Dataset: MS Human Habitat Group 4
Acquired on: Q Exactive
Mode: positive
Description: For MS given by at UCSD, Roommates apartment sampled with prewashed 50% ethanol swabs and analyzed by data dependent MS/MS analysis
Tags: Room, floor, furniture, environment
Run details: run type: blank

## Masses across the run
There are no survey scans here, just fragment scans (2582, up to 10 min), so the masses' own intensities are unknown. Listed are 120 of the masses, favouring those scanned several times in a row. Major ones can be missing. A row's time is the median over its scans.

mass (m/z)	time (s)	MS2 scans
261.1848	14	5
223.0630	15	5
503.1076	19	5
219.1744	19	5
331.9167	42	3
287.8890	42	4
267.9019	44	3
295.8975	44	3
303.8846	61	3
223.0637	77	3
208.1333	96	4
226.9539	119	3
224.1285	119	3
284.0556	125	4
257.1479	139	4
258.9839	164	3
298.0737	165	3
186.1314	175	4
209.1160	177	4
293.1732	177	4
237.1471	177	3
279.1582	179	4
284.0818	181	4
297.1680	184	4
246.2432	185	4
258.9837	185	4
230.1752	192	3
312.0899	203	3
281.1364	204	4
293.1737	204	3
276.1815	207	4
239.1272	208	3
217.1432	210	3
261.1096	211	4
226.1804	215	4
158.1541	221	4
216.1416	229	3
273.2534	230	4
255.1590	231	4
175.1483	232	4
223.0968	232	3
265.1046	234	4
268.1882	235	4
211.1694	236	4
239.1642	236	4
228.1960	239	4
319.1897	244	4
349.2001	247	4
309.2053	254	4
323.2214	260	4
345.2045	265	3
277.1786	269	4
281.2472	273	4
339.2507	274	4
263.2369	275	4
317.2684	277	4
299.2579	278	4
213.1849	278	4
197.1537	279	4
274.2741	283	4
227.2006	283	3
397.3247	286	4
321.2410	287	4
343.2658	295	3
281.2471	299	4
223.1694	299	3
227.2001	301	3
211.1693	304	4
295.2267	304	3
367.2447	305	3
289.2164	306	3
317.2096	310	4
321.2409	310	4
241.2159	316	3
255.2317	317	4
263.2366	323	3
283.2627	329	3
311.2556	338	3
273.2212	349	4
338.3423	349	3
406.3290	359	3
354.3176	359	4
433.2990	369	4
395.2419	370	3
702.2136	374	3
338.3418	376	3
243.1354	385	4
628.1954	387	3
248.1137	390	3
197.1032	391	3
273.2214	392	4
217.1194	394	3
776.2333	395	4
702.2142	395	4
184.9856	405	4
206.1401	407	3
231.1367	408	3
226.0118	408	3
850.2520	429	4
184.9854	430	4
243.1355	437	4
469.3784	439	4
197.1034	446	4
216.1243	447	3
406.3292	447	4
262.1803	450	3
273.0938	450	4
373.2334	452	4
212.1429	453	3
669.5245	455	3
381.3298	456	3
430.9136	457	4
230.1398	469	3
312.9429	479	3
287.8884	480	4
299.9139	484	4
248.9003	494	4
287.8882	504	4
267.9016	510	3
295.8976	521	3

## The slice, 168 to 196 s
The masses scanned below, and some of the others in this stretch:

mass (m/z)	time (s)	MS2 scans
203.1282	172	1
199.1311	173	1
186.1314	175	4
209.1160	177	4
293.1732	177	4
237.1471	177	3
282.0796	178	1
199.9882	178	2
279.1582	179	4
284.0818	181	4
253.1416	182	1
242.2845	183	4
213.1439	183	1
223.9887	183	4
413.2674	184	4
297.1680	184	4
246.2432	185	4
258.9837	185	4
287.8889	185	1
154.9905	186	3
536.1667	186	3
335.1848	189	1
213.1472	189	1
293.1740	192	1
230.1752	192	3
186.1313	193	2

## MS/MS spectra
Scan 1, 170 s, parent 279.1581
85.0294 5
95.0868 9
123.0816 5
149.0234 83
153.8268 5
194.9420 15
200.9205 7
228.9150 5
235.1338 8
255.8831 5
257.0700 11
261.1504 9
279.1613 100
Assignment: Likely formula C16H22O4 ([M+H]+, ion C16H23O4+). Likely class: Benzene and substituted derivatives.
Annotated peaks: 85.0294: C4H5O2+; 123.0816: C8H11O+; 149.0234: C8H5O3+; 235.1338: C14H19O3+ (C2H4O lost); 261.1504: C16H21O3+ (H2O lost); 279.1613: C16H23O4+ (precursor)
Structure candidates for C16H22O4 [M+H]+, most likely first: Dibutyl phthalate, CCCCOC(=O)c1ccccc1C(=O)OCCCC (19%); Octyl hydrogen phthalate, CCCCCCCCOC(=O)c1ccccc1C(=O)O (3%); Diisobutyl phthalate, CC(C)COC(=O)c1ccccc1C(=O)OCC(C)C (3%); something else (75%)

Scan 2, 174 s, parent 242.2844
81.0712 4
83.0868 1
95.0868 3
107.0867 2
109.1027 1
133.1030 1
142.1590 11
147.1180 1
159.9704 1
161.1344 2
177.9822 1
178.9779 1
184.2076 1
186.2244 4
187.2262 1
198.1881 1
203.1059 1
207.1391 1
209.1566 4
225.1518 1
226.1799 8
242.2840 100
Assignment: Best ion formula, uncertain: C16H36N+. The call may need more than this one scan.

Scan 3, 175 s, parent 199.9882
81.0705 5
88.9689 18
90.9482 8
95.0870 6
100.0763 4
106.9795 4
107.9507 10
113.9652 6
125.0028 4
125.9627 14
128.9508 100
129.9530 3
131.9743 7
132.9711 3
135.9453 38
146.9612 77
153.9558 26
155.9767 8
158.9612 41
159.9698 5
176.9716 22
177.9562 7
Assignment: Likely inorganic or metal-containing ion.

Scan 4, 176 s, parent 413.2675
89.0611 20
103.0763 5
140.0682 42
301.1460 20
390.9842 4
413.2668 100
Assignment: Composition C24H38NaO4+; not identified further. This scan alone may not settle the call.

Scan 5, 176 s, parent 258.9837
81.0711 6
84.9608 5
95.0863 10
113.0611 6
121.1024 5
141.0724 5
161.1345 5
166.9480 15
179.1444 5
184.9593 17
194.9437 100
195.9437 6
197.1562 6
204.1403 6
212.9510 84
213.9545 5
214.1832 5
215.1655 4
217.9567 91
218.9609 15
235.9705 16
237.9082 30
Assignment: Likely inorganic or metal-containing ion.

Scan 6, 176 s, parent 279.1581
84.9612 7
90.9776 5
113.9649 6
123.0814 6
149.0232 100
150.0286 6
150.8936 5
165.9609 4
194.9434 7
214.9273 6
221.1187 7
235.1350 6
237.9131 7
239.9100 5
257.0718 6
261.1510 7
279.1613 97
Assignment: Likely formula C16H22O4 ([M+H]+, ion C16H23O4+). Likely class: Benzene and substituted derivatives.
Annotated peaks: 123.0814: C8H11O+; 149.0232: C8H5O3+; 221.1187: C13H17O3+ (C3H6O lost); 279.1613: C16H23O4+ (precursor)
Structure candidates for C16H22O4 [M+H]+, most likely first: Dibutyl phthalate, CCCCOC(=O)c1ccccc1C(=O)OCCCC (19%); Diisobutyl phthalate, CC(C)COC(=O)c1ccccc1C(=O)OCC(C)C (4%); Octyl hydrogen phthalate, CCCCCCCCOC(=O)c1ccccc1C(=O)O (3%); something else (74%)

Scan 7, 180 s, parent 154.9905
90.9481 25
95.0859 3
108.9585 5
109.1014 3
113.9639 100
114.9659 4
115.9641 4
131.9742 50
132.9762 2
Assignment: Likely inorganic or metal-containing ion.

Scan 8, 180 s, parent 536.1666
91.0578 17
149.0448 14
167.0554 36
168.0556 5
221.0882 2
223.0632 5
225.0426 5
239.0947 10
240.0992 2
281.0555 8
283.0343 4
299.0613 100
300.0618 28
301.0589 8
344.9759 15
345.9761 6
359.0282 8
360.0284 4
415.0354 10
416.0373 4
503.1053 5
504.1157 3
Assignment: Likely siloxane background ion.

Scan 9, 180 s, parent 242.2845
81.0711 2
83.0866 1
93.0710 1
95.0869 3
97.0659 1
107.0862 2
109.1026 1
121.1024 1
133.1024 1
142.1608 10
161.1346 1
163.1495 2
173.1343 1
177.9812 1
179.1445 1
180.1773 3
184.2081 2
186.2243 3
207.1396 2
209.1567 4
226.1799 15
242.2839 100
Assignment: No formula scored well. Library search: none.

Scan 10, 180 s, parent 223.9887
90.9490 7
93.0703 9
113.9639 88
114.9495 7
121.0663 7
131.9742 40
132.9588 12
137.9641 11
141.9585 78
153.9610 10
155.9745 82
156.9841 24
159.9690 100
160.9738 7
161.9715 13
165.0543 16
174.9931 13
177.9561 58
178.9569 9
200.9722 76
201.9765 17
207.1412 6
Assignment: Likely inorganic or metal-containing ion.

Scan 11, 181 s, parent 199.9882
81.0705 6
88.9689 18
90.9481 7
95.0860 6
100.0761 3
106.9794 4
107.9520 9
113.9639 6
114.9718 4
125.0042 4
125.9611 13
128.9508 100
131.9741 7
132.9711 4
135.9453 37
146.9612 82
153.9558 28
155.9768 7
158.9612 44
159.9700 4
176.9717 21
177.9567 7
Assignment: Likely inorganic or metal-containing ion.

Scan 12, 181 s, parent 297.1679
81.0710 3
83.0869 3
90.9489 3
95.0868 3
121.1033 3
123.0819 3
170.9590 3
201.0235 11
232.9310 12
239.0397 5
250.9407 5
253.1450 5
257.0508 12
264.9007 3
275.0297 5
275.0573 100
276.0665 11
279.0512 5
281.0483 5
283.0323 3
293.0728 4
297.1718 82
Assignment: Best ion formula, uncertain: C16H25O5+. This ion alone may not settle the call. Some main peaks are unassigned, so the spectrum may be mixed.

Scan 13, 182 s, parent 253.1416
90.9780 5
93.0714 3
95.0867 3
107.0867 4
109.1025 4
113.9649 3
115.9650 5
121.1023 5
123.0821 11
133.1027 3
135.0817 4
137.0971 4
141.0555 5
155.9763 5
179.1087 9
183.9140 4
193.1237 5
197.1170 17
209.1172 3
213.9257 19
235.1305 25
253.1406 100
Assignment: Best ion formula, uncertain: C12H22NaO4+. The call may need more than this one scan.

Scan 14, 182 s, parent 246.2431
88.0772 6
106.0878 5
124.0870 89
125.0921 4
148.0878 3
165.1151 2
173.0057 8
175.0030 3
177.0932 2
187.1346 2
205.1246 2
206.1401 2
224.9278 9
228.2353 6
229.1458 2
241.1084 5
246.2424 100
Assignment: Best ion formula, uncertain: C14H32NO2+. This scan alone may not settle the call.

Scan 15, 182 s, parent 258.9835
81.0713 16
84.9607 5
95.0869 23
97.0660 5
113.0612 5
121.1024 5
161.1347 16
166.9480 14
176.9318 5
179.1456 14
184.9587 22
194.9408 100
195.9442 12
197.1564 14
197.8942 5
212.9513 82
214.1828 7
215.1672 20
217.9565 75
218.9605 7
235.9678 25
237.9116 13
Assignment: Likely inorganic or metal-containing ion.

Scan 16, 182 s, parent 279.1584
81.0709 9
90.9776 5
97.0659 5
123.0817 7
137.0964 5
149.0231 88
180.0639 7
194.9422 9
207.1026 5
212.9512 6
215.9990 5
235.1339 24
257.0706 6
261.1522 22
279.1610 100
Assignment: Likely formula C16H22O4 ([M+H]+, ion C16H23O4+). Likely class: Benzene and substituted derivatives.
Annotated peaks: 81.0709: C6H9+; 97.0659: C6H9O+; 123.0817: C8H11O+; 137.0964: C9H13O+; 149.0231: C8H5O3+; 207.1026: C12H15O3+ (C4H8O lost); 235.1339: C14H19O3+ (C2H4O lost); 279.1610: C16H23O4+ (precursor)
Structure candidates for C16H22O4 [M+H]+, most likely first: Dibutyl phthalate, CCCCOC(=O)c1ccccc1C(=O)OCCCC (17%); Octyl hydrogen phthalate, CCCCCCCCOC(=O)c1ccccc1C(=O)O (4%); something else (79%)

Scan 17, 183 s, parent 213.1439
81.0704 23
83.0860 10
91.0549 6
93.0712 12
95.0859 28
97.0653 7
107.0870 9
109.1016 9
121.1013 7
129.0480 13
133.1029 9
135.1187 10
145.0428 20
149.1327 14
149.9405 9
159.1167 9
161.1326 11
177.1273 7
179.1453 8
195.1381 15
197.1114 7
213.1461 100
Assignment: By mass alone: 149.1327 C11H17+, 121.1013 C9H13+, 109.1016 C8H13+, 95.0859 C7H11+, 83.0860 C6H11+, 81.0704 C6H9+. No formula scored well. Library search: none.

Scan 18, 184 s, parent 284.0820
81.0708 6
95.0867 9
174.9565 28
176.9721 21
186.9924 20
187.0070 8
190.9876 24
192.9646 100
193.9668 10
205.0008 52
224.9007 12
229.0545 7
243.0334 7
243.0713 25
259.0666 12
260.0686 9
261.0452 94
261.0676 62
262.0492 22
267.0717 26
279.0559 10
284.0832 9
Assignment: By mass alone: 81.0708 C6H9+. No formula scored well. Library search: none.

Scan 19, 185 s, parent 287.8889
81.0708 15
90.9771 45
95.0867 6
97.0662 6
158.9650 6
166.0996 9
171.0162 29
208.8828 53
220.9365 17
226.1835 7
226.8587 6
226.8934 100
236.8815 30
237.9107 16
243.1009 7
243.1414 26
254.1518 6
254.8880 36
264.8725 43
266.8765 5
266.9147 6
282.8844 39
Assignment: Likely inorganic or metal-containing ion.

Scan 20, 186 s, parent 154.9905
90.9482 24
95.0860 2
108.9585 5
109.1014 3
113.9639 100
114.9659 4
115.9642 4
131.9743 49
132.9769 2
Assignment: Likely inorganic or metal-containing ion.

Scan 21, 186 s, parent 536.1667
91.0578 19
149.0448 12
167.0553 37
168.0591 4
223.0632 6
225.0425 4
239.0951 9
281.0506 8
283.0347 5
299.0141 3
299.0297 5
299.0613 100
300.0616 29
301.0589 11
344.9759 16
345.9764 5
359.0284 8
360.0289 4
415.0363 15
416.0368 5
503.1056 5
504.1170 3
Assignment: Likely siloxane background ion.

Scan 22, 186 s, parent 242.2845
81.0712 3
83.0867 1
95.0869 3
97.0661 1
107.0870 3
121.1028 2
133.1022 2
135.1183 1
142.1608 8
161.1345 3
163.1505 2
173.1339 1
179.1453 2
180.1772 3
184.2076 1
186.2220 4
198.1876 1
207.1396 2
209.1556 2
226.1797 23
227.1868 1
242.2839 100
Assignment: Composition C16H36N+; not identified further.

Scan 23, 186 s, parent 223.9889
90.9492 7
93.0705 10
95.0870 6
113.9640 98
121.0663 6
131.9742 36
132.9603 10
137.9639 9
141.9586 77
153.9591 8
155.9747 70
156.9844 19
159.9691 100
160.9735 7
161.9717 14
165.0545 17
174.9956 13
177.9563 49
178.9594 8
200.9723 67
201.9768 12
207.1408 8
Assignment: Likely inorganic or metal-containing ion.

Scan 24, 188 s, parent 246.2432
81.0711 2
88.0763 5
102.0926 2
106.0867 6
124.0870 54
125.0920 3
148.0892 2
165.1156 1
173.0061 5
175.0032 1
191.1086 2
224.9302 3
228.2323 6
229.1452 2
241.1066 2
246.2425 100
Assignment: Composition C14H32NO2+; not identified further.

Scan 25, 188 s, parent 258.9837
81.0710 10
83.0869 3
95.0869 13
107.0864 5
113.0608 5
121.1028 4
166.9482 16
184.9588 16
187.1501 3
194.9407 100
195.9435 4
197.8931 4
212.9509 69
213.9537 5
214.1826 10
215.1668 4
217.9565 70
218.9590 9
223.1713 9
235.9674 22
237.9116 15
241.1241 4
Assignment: Likely inorganic or metal-containing ion.

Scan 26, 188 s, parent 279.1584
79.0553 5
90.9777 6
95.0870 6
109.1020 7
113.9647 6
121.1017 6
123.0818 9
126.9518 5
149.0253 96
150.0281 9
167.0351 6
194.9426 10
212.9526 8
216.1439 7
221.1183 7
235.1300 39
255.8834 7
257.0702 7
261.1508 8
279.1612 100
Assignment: Likely formula C16H22O4 ([M+H]+, ion C16H23O4+).

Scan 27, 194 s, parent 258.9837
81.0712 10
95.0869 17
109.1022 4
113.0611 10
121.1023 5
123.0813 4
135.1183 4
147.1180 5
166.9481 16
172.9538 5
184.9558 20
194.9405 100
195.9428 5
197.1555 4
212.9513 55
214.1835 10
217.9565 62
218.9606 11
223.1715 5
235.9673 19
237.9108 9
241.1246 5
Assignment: Likely inorganic or metal-containing ion.

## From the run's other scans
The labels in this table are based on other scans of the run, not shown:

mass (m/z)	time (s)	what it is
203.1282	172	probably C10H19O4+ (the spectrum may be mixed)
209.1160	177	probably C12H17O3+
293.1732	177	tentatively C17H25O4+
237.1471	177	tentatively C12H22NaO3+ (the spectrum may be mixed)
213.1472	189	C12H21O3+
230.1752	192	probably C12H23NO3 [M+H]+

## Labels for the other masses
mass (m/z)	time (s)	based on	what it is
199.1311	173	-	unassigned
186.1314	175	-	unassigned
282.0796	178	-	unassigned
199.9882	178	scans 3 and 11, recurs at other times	probably an inorganic or metal-containing ion (perhaps background, or a peak's tail)
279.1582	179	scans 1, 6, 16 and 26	probably C16H22O4 [M+H]+
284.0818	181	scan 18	unassigned
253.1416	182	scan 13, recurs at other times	tentatively C12H22NaO4+ (perhaps background, or a peak's tail)
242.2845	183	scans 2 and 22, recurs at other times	tentatively C16H36N+ (perhaps background, or a peak's tail)
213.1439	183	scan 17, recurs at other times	unassigned (perhaps background, or a peak's tail)
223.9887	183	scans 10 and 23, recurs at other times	probably an inorganic or metal-containing ion (perhaps background, or a peak's tail)
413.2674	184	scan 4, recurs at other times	probably C24H38NaO4+ (perhaps background, or a peak's tail)
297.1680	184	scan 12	tentatively C16H25O5+ (the spectrum may be mixed)
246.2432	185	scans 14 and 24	tentatively C14H32NO2+
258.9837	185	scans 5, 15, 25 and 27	probably an inorganic or metal-containing ion
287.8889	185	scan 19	probably an inorganic or metal-containing ion
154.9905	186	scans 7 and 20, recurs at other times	probably an inorganic or metal-containing ion (perhaps background, or a peak's tail)
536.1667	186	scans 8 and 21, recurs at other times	probably a siloxane background ion (perhaps background, or a peak's tail)
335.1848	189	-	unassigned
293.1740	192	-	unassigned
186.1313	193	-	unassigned